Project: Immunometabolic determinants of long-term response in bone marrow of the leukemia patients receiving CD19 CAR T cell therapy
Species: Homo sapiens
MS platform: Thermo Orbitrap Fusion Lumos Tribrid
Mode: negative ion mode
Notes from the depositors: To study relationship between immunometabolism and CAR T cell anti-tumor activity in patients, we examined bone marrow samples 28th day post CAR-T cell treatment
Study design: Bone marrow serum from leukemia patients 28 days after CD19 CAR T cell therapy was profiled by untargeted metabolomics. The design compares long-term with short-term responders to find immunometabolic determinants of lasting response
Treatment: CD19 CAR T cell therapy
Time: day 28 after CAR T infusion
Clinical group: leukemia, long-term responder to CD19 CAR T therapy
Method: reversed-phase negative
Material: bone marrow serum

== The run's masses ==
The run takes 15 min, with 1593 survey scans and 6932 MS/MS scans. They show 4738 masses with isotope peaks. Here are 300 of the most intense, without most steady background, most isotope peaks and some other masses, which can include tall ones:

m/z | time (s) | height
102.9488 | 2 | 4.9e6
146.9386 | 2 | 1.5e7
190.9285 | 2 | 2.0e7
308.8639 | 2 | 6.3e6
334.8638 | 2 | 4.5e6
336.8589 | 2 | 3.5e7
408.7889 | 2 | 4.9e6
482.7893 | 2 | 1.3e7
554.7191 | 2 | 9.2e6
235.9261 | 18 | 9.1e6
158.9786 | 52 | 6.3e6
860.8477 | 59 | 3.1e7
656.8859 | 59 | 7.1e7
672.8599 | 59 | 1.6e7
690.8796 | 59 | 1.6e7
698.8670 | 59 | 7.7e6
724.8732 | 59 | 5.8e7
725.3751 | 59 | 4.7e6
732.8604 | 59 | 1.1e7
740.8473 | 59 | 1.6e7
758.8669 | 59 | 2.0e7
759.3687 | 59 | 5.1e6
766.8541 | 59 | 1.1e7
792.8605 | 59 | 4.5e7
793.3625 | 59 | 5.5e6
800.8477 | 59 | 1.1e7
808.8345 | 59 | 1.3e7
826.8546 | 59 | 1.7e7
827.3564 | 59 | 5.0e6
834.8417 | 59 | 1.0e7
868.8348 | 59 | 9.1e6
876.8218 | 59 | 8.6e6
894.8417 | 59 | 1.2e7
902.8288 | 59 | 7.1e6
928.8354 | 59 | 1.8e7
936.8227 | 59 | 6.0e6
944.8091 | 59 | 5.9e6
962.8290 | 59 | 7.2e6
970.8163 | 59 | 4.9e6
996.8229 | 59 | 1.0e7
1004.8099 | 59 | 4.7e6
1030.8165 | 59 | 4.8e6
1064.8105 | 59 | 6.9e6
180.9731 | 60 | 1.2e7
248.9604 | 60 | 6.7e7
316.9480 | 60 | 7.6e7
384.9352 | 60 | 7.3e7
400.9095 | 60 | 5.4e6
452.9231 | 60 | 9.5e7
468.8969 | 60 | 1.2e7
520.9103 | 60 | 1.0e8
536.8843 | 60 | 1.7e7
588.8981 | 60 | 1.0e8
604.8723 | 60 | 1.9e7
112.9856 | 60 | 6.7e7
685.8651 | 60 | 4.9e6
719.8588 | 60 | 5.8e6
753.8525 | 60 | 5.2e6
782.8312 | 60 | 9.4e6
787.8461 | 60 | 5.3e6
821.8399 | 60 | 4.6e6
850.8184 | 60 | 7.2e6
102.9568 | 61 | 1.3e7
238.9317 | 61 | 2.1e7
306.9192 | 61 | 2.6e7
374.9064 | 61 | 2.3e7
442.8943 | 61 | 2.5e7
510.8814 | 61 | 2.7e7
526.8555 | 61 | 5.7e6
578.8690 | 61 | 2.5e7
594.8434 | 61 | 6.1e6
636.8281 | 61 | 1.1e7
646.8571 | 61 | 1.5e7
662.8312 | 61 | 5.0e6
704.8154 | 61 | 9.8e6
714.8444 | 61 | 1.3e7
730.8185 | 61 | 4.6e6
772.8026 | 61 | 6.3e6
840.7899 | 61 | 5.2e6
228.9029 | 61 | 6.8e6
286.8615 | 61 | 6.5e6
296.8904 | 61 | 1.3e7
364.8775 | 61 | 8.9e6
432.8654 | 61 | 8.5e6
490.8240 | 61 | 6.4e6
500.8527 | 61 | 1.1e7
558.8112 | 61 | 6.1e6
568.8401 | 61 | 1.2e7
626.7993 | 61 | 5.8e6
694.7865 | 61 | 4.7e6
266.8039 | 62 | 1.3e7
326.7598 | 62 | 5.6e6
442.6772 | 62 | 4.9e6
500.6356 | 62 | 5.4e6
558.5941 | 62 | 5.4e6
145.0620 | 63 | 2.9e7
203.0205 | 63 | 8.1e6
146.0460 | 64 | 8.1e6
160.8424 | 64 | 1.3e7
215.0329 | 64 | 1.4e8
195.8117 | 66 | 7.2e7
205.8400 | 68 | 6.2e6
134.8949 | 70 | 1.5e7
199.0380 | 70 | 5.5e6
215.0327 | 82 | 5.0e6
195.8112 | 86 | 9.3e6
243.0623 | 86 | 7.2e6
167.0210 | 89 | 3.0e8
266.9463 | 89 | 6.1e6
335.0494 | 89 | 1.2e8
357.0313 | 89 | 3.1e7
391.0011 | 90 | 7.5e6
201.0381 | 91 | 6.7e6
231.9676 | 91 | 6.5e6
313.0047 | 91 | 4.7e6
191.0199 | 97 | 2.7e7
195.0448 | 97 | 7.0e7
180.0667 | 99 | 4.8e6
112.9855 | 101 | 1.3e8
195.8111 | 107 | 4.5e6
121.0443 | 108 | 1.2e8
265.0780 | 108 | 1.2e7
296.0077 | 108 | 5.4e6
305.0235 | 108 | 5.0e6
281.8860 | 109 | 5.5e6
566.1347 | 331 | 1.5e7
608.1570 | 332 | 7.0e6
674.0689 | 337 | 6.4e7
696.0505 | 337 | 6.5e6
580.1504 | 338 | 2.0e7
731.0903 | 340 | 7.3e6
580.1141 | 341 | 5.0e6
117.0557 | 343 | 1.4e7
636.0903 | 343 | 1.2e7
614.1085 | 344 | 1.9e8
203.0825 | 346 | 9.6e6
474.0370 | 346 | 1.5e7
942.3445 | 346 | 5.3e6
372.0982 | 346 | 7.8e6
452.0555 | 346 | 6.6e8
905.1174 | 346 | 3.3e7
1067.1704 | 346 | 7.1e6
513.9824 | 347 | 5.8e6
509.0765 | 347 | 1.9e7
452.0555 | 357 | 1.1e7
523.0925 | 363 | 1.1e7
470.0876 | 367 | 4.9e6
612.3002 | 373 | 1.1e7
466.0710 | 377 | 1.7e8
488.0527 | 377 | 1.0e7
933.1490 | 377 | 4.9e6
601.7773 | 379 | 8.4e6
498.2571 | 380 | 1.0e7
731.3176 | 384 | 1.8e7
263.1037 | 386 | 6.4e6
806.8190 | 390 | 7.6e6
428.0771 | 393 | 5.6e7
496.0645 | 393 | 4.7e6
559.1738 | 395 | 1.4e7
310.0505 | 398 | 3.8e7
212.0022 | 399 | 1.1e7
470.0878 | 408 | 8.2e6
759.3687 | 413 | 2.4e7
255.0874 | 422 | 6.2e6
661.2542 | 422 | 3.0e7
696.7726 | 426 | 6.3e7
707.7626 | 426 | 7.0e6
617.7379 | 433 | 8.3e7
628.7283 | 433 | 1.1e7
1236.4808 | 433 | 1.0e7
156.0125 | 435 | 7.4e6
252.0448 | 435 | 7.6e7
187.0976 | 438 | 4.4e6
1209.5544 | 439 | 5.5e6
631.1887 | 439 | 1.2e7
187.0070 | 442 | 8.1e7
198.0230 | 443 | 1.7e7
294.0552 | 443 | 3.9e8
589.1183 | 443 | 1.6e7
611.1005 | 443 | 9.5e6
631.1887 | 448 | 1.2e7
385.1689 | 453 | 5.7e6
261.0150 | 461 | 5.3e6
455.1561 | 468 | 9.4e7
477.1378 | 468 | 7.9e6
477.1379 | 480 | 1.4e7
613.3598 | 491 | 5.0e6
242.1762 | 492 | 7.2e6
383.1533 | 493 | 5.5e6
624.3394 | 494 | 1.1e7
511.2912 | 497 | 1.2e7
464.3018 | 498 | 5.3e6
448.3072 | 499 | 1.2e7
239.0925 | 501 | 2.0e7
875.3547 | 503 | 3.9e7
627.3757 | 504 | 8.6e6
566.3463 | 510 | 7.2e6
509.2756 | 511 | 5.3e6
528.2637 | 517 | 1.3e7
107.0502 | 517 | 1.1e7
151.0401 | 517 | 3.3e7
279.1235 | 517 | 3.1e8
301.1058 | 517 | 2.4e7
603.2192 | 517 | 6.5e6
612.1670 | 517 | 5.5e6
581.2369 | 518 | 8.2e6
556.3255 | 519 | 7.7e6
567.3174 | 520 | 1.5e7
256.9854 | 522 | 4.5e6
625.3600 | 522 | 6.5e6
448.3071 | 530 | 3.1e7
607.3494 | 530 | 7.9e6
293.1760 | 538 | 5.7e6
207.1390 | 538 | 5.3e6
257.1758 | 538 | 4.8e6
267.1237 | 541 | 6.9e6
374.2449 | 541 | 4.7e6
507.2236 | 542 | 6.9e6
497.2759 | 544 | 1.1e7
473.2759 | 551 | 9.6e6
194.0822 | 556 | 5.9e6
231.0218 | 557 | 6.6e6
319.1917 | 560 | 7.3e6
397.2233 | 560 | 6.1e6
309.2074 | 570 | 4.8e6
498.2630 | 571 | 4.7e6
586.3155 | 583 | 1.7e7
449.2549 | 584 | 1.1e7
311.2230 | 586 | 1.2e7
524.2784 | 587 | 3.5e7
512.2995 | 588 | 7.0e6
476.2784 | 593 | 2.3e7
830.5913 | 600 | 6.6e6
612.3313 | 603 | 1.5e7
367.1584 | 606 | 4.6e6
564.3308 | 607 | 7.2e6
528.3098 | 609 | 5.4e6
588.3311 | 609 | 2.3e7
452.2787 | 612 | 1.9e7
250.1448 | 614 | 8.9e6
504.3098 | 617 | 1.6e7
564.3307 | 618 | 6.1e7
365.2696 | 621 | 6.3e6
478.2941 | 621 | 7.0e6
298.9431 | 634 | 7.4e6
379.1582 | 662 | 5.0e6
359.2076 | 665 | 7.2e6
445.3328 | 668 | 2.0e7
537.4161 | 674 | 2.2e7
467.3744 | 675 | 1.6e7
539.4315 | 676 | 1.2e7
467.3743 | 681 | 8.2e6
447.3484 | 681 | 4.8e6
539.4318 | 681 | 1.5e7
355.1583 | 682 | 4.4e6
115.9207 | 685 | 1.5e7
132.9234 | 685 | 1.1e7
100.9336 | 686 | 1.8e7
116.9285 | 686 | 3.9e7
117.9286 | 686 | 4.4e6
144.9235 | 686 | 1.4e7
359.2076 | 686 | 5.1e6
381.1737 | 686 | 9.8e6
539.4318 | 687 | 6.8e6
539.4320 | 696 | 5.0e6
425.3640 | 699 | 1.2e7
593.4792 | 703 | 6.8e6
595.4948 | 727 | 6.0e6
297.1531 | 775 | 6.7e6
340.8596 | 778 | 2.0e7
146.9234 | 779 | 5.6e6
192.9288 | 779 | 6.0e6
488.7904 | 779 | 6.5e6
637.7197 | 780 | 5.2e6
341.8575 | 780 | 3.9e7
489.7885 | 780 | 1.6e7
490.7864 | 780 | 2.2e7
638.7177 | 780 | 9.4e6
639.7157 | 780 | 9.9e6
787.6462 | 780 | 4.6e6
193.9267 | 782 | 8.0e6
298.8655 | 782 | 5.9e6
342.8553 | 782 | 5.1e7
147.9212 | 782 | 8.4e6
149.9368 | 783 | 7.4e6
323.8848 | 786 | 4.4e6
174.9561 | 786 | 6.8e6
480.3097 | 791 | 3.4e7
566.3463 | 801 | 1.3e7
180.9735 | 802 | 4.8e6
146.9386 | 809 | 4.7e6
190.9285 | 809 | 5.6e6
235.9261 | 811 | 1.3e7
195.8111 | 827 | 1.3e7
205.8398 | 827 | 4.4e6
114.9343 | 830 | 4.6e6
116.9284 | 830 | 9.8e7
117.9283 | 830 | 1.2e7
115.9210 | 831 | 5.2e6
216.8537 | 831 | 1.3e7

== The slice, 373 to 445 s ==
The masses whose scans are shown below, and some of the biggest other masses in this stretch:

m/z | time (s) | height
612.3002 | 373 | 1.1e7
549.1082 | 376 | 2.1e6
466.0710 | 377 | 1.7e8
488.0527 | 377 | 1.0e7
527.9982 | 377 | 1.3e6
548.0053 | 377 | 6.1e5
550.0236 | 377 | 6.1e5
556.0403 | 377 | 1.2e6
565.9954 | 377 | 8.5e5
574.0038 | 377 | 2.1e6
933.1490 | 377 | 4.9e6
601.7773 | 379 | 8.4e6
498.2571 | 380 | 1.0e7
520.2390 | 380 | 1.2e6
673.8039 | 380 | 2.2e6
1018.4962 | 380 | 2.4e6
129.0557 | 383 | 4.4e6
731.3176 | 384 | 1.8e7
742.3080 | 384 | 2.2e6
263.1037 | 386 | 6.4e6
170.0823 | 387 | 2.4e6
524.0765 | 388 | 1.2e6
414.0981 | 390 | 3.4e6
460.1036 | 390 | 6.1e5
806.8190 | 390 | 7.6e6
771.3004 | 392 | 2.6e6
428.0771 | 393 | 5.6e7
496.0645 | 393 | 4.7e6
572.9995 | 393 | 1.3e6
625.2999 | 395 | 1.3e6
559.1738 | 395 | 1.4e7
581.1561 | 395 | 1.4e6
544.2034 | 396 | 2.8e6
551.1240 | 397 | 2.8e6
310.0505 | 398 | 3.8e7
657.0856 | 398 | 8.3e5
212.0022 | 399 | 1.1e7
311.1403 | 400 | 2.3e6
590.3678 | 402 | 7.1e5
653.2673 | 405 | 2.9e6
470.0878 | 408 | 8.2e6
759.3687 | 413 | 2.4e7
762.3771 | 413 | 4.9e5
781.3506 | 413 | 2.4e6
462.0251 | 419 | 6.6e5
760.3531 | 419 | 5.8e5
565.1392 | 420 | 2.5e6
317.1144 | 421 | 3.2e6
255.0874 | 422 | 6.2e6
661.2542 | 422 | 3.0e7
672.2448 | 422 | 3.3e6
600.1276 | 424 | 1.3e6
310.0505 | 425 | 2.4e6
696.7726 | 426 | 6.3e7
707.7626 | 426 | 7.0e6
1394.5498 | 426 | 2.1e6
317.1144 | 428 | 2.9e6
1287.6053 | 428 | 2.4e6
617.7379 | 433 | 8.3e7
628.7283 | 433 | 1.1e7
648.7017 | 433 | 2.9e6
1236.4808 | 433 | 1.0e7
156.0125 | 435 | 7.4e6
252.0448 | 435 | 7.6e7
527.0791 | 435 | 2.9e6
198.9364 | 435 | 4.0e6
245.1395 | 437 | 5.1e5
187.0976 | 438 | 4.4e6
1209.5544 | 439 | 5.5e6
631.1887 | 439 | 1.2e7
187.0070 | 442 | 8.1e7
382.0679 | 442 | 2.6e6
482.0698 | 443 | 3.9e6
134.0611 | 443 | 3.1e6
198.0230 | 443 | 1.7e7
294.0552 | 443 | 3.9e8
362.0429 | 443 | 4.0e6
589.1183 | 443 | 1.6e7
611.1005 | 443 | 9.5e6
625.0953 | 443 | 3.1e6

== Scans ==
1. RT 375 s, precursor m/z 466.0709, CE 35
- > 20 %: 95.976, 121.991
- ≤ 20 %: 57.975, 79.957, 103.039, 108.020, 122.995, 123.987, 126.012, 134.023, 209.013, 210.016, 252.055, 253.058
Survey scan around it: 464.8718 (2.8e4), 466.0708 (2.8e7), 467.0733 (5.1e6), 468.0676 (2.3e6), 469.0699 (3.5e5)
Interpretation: Likely formula C14H21N5O9S2 ([M-H]-, ion C14H20N5O9S2-). (p = 0.98).
Assigned peaks: 253.058 = C10H13N4S2- | 252.055 = C9H10N5O2S- | 210.016 = C8H8N3S2- | 209.013 = C7H5N4O2S- | 126.012 = C4H4N3S- | 121.991 = C2H4NO3S- | 108.020 = C4H2N3O- | 103.039 = C4H7O3- | 57.975 = CNS-

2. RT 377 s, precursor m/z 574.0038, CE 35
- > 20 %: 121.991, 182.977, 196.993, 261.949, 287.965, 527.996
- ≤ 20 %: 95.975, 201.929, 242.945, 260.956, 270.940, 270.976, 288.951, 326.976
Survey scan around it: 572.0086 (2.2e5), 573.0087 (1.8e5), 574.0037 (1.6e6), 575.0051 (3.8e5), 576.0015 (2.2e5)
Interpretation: Likely inorganic or metal-containing ion. (p = 0.65)

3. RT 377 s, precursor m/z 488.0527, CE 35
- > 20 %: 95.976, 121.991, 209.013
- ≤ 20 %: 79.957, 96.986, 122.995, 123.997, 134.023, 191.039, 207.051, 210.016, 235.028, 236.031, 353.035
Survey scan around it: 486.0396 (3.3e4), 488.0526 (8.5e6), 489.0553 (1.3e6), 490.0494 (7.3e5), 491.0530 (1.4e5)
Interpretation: Appears at about the same time as scan 1, and together they fit one molecule, C14H21N5O9S2, as [M-H]- there and [M+Na-2H]- here. The ion is then C14H19N5NaO9S2-.
Assigned peaks: 123.997 = C4H2N3S- | 121.991 = C2H4NO3S- | 96.986 = C3HN2S-

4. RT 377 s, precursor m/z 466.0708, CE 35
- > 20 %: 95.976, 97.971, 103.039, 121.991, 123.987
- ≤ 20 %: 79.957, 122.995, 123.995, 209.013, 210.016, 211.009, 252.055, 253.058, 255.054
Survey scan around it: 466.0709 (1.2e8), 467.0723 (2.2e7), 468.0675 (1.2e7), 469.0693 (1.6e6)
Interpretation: Likely formula C14H21N5O9S2 ([M-H]-, ion C14H20N5O9S2-). (p = 0.94).
Assigned peaks: 253.058 = C10H13N4S2- | 252.055 = C9H10N5O2S- | 210.016 = C8H8N3S2- | 209.013 = C7H5N4O2S- | 121.991 = C2H4NO3S- | 103.039 = C4H7O3-

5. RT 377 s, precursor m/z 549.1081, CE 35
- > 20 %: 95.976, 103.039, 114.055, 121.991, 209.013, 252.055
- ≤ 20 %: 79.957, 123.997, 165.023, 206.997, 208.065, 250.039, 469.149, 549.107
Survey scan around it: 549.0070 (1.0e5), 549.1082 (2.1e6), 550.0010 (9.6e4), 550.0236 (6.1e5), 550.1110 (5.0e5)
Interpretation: Precursor loses SO3 to 469.149. Formula: undetermined. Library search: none.

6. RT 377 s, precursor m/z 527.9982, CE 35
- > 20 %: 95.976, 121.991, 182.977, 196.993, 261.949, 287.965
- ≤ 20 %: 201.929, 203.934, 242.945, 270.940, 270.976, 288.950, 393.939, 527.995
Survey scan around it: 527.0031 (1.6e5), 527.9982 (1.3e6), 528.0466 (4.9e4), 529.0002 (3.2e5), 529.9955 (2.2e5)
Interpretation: Likely inorganic or metal-containing ion. (p = 0.65)

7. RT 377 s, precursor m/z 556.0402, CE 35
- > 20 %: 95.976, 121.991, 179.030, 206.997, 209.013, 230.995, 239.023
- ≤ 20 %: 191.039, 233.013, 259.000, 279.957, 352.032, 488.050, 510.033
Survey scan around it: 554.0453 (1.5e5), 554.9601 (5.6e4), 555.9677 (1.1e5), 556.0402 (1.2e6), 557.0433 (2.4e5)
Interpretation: Formula: undetermined. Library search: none.

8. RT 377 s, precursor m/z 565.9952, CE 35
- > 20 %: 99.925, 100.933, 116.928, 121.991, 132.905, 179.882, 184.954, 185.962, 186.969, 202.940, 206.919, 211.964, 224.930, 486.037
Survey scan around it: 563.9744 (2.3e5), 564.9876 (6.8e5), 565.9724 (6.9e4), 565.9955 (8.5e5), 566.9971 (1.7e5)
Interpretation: Likely inorganic or metal-containing ion. (p = 0.65)

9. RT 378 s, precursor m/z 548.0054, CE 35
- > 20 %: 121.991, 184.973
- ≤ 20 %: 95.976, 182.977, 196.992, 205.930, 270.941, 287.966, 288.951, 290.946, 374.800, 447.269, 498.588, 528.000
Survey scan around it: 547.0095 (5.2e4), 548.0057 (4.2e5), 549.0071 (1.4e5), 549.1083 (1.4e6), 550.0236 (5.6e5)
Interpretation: Likely inorganic or metal-containing ion. (p = 0.65)

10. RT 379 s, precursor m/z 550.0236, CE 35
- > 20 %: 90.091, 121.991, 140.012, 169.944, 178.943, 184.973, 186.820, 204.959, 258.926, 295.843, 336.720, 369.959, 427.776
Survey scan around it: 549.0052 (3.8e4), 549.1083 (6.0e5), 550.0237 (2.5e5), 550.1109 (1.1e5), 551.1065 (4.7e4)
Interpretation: Likely inorganic or metal-containing ion. (p = 0.65)

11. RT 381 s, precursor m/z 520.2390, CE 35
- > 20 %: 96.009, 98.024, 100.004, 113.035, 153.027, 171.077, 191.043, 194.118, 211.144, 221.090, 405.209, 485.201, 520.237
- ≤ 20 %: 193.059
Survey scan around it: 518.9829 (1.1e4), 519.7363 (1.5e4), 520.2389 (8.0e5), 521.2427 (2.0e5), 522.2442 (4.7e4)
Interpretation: Formula: undetermined. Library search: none.

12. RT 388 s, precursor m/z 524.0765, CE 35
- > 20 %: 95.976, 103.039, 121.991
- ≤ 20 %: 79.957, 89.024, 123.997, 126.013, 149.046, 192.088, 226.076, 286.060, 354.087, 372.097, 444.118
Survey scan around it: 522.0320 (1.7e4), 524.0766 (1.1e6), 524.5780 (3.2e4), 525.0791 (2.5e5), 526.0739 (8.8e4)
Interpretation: Ion formula probably C16H22N5O11S2-. (p = 0.65).
Ranked candidates for C16H23N5O11S2 [M-H]-: CC(O)C(=O)Nc1nc(C(=NOC(C)(C)C(=O)O)C(=O)NC(C(=O)O)C(C)NS(=O)(=O)O)cs1 (in silico), p=11% | other, p=89%
Assigned peaks: 444.118 = C16H22N5O8S- loss of SO3 | 372.097 = C13H18N5O6S- loss of C3H4O5S | 354.087 = C13H16N5O5S- loss of C3H6O6S | 286.060 = C9H12N5O4S- | 226.076 = C8H12N5OS- | 121.991 = C2H4NO3S- | 103.039 = C4H7O3- | 89.024 = C3H5O3-

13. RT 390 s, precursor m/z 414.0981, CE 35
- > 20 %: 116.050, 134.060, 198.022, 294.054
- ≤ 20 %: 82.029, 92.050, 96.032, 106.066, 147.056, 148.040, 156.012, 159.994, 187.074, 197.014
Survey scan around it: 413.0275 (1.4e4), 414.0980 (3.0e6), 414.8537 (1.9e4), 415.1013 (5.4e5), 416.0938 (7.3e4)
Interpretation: Tentatively Cc1cc(NS(=O)(=O)c2ccc(NC3OC(CO)C(O)C(O)C3O)cc2)no1 or a related isomer (C16H21N3O8S, [M-H]-). (p = 0.51).
Ranked candidates for C16H21N3O8S [M-H]-: Cc1cc(NS(=O)(=O)c2ccc(NC3OC(CO)C(O)C(O)C3O)cc2)no1, p=31% | other, p=69%
Assigned peaks: 294.054 = C12H12N3O4S- loss of C4H8O4 | 198.022 = C8H8NO3S- | 156.012 = C6H6NO2S- | 147.056 = C8H7N2O- | 134.060 = C8H8NO- | 116.050 = C8H6N- | 92.050 = C6H6N- | 82.029 = C4H4NO-

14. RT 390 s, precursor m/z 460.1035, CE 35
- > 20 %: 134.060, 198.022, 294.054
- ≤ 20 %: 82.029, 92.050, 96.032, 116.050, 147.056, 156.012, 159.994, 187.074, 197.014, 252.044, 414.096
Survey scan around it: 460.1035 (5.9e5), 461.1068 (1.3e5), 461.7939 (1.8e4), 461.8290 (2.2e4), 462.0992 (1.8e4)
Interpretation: Comes out with scan 13, and together they fit one molecule, C16H21N3O8S, as [M-H]- there and [M+HCOO]- here. So this ion is probably C17H22N3O10S-.
Assigned peaks: 414.096 = C16H20N3O8S- loss of CH2O2 | 294.054 = C12H12N3O4S- loss of C5H10O6 | 252.044 = C10H10N3O3S- | 198.022 = C8H8NO3S- | 156.012 = C6H6NO2S- | 147.056 = C8H7N2O- | 134.060 = C8H8NO- | 116.050 = C8H6N- | 92.050 = C6H6N- | 82.029 = C4H4NO-

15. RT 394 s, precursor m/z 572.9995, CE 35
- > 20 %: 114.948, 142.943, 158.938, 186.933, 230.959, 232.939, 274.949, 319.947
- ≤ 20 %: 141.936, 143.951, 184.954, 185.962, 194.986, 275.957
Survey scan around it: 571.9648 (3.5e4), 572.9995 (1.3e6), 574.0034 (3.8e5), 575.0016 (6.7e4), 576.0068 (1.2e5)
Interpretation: Likely inorganic or metal-containing ion. (p = 0.80)

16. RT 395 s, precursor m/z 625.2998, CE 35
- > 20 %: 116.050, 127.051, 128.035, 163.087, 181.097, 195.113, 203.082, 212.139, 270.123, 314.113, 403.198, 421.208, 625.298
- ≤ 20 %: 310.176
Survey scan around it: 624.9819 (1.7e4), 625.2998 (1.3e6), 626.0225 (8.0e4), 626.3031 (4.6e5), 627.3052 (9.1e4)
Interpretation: Formula: undetermined. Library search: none.

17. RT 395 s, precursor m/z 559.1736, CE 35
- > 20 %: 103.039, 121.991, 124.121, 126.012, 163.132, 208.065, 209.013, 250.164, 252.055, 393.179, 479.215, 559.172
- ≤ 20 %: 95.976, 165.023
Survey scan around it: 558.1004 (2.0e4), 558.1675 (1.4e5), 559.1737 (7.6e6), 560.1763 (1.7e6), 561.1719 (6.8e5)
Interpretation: Formula: undetermined. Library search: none.

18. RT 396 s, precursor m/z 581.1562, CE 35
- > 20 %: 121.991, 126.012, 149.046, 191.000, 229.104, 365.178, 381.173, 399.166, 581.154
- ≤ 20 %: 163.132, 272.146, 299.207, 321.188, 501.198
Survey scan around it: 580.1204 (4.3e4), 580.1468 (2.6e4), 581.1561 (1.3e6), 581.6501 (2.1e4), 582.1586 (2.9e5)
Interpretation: Precursor loses SO3 to 501.198. Formula: undetermined. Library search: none.

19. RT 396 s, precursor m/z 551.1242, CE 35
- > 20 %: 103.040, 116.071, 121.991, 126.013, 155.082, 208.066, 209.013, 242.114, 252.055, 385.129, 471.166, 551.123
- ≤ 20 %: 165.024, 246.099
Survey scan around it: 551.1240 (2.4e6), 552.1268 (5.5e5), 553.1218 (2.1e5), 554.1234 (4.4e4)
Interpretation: Formula: undetermined. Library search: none.

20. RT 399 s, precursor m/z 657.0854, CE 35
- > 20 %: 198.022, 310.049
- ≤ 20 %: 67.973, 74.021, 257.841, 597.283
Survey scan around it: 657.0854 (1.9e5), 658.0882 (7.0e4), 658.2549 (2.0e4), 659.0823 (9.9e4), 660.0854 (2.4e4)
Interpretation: Candidate ion formulas, none certain: C29H25N2O12S2- 0.26. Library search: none.

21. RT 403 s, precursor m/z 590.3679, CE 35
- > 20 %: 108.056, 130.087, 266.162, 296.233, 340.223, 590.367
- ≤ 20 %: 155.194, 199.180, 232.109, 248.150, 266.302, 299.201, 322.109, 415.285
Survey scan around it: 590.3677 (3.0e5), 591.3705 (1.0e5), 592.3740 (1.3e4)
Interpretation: Formula: undetermined. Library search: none.

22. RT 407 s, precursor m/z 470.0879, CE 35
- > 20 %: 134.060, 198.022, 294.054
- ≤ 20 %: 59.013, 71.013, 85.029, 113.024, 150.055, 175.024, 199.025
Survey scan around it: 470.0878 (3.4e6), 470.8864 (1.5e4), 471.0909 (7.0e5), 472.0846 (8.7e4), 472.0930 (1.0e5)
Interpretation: Likely formula C18H21N3O10S ([M-H]-, ion C18H20N3O10S-). (p = 0.99).
Ranked candidates for C18H21N3O10S [M-H]-: CC(=O)Nc1ccc(S(=O)(=O)N(c2cc(C)on2)C2OC(C(=O)O)C(O)C(O)C2O)cc1 (in silico), p=12% | other, p=88%
Assigned peaks: 294.054 = C12H12N3O4S- loss of C6H8O6 | 198.022 = C8H8NO3S- | 134.060 = C8H8NO- | 113.024 = C5H5O3- | 85.029 = C4H5O2-

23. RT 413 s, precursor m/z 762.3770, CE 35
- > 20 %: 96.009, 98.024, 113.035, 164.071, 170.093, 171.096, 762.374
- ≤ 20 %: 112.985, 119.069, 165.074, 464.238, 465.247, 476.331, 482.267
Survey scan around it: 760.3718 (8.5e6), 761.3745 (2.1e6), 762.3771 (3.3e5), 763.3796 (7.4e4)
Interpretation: Formula: undetermined. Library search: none.

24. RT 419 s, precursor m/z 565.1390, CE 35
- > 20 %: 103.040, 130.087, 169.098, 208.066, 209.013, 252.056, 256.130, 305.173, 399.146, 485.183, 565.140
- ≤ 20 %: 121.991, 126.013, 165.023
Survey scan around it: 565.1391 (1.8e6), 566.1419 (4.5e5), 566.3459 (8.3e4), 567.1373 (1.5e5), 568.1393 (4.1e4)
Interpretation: Formula: undetermined. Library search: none.

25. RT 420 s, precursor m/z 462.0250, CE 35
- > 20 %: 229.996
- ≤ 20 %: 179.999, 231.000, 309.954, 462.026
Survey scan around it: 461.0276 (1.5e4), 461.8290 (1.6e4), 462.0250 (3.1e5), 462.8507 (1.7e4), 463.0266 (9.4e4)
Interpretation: Formula: undetermined. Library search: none.

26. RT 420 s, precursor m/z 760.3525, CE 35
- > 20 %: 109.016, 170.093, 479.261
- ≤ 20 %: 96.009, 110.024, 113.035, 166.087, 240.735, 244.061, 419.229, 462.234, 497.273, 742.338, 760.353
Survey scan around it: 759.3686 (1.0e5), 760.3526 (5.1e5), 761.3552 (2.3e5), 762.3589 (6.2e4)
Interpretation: Formula: undetermined. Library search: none.

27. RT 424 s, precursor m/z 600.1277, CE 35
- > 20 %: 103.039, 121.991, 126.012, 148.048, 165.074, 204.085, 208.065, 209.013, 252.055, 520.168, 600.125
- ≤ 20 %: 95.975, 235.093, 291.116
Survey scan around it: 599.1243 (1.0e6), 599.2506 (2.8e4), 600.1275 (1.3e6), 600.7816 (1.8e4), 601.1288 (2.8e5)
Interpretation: Precursor loses SO3 to 520.168. Formula: undetermined. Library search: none.

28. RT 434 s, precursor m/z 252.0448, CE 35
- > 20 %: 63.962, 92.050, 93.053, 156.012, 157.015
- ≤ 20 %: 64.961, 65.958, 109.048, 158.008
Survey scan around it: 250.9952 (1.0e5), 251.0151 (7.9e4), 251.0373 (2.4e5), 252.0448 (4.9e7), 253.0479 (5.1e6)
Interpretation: Likely formula C10H11N3O3S ([M-H]-, ion C10H10N3O3S-). (p = 1.00). Class: Benzene and substituted derivatives.
Assigned peaks: 156.012 = C6H6NO2S- loss of C4H4N2O | 92.050 = C6H6N- loss of C4H4N2O3S

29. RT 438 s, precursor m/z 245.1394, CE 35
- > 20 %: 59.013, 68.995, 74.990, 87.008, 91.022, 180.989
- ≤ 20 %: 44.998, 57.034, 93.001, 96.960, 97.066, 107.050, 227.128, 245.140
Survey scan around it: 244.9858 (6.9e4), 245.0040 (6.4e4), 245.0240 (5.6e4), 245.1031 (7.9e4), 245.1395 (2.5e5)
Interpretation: Ion formula probably C12H21O5-. (p = 0.84) The spectrum may be mixed.
Assigned peaks: 245.140 = C12H21O5- (precursor) | 227.128 = C12H19O4- loss of H2O | 107.050 = C7H7O- | 97.066 = C6H9O- loss of C6H12O4 | 87.008 = C3H3O3- loss of C9H18O2 | 59.013 = C2H3O2- loss of C10H18O3 | 57.034 = C3H5O- loss of C9H16O4 | 44.998 = CHO2-

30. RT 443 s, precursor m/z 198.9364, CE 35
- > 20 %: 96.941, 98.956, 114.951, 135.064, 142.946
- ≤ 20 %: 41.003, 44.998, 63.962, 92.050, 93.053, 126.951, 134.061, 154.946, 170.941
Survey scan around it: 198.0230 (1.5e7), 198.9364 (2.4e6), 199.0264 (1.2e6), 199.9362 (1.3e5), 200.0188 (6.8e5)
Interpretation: Likely inorganic or metal-containing ion. (p = 0.80)

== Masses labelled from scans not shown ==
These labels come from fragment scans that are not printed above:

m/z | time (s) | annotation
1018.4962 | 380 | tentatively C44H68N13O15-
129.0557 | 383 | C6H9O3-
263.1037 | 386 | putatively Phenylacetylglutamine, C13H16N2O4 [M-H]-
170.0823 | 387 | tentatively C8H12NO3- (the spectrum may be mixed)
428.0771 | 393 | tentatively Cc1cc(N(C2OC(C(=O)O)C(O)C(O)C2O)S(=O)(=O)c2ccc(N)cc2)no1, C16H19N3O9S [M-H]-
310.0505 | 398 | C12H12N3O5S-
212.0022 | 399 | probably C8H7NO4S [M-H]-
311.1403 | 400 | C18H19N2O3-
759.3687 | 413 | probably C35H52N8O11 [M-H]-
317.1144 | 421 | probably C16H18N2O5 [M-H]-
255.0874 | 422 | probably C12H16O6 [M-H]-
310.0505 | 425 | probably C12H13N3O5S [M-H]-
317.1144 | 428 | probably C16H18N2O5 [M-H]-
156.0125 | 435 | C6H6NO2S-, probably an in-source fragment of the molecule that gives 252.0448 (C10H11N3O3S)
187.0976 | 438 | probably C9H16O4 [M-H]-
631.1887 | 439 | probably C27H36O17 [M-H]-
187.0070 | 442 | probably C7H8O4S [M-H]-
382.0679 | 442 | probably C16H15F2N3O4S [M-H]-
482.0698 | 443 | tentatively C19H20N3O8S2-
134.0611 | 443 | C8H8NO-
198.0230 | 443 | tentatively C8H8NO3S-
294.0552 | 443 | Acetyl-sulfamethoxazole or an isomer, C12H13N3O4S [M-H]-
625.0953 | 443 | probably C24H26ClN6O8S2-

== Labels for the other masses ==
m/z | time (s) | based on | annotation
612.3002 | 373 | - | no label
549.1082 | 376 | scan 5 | no label
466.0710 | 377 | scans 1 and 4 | probably C14H21N5O9S2 [M-H]-
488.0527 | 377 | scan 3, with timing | probably [M+Na-2H]- of the molecule that gives 466.0710 (C14H21N5O9S2)
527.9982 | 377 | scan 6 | probably an inorganic or metal-containing ion
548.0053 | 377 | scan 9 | probably an inorganic or metal-containing ion
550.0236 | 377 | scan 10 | probably an inorganic or metal-containing ion
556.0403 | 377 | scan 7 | no label
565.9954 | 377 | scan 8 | probably an inorganic or metal-containing ion
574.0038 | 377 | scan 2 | probably an inorganic or metal-containing ion
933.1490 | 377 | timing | probably [2M-H]- of the molecule that gives 466.0710 (C14H21N5O9S2)
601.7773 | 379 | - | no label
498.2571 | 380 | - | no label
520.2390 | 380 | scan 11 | no label
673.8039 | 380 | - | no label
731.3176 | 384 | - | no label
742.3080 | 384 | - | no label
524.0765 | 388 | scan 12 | tentatively C16H22N5O11S2-
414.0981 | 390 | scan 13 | tentatively Cc1cc(NS(=O)(=O)c2ccc(NC3OC(CO)C(O)C(O)C3O)cc2)no1 or an isomer, C16H21N3O8S [M-H]-
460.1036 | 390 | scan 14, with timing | probably [M+HCOO]- of the molecule that gives 414.0981 (C16H21N3O8S)
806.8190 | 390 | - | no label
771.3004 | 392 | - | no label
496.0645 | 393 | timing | probably [M-H+HCOONa]- of the molecule that gives 428.0771 (C16H19N3O9S)
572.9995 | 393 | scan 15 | probably an inorganic or metal-containing ion
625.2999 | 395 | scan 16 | no label
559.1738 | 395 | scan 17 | no label
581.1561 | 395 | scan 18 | no label
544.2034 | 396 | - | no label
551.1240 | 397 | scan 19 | no label
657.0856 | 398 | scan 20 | no label
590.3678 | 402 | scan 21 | no label
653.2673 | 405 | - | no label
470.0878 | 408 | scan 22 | probably C18H21N3O10S [M-H]-
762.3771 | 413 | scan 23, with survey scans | probably an isotope peak of 759.3687
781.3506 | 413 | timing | probably [M+Na-2H]- of the molecule that gives 759.3687 (C35H52N8O11)
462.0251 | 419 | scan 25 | no label
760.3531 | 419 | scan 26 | no label
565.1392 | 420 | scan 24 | no label
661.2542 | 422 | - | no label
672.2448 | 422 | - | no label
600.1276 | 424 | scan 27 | no label
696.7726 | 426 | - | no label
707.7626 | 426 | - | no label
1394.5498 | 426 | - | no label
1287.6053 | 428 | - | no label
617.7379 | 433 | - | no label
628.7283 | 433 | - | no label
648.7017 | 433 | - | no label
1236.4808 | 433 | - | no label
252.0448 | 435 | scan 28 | probably C10H11N3O3S [M-H]-
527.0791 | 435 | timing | probably [2M+Na-2H]- of the molecule that gives 252.0448 (C10H11N3O3S)
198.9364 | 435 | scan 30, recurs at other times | probably an inorganic or metal-containing ion (perhaps background, or a peak's tail)
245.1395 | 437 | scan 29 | tentatively C12H21O5- (the spectrum may be mixed)
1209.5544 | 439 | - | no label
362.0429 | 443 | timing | probably [M-H+HCOONa]- of the molecule that gives 294.0552 (Acetyl-sulfamethoxazole or an isomer)
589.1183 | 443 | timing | probably [2M-H]- of the molecule that gives 294.0552 (Acetyl-sulfamethoxazole or an isomer)
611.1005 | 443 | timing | probably [2M+Na-2H]- of the molecule that gives 294.0552 (Acetyl-sulfamethoxazole or an isomer)

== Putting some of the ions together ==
- At 377 s, 3 masses probably come from one molecule, C14H21N5O9S2: 466.0710 [M-H]-, 488.0527 [M+Na-2H]- and 933.1490 [2M-H]-.
- At 390 s, 2 masses probably come from one molecule, tentatively Cc1cc(NS(=O)(=O)c2ccc(NC3OC(CO)C(O)C(O)C3O)cc2)no1 or an isomer (C16H21N3O8S): 414.0981 [M-H]- and 460.1036 [M+HCOO]-.
- At 393 s, 2 masses probably come from one molecule, tentatively Cc1cc(N(C2OC(C(=O)O)C(O)C(O)C2O)S(=O)(=O)c2ccc(N)cc2)no1 (C16H19N3O9S): 428.0771 [M-H]- and 496.0645 [M-H+HCOONa]-.
- At 413 s, 2 masses probably come from one molecule, C35H52N8O11: 759.3687 [M-H]- and 781.3506 [M+Na-2H]-.
- At 435 s, 3 masses probably come from one molecule, C10H11N3O3S: 252.0448 [M-H]-, 527.0791 [2M+Na-2H]- and 156.0125 fragment.
- At 443 s, 4 masses probably come from one molecule, Acetyl-sulfamethoxazole or an isomer (C12H13N3O4S): 294.0552 [M-H]-, 362.0429 [M-H+HCOONa]-, 589.1183 [2M-H]- and 611.1005 [2M+Na-2H]-.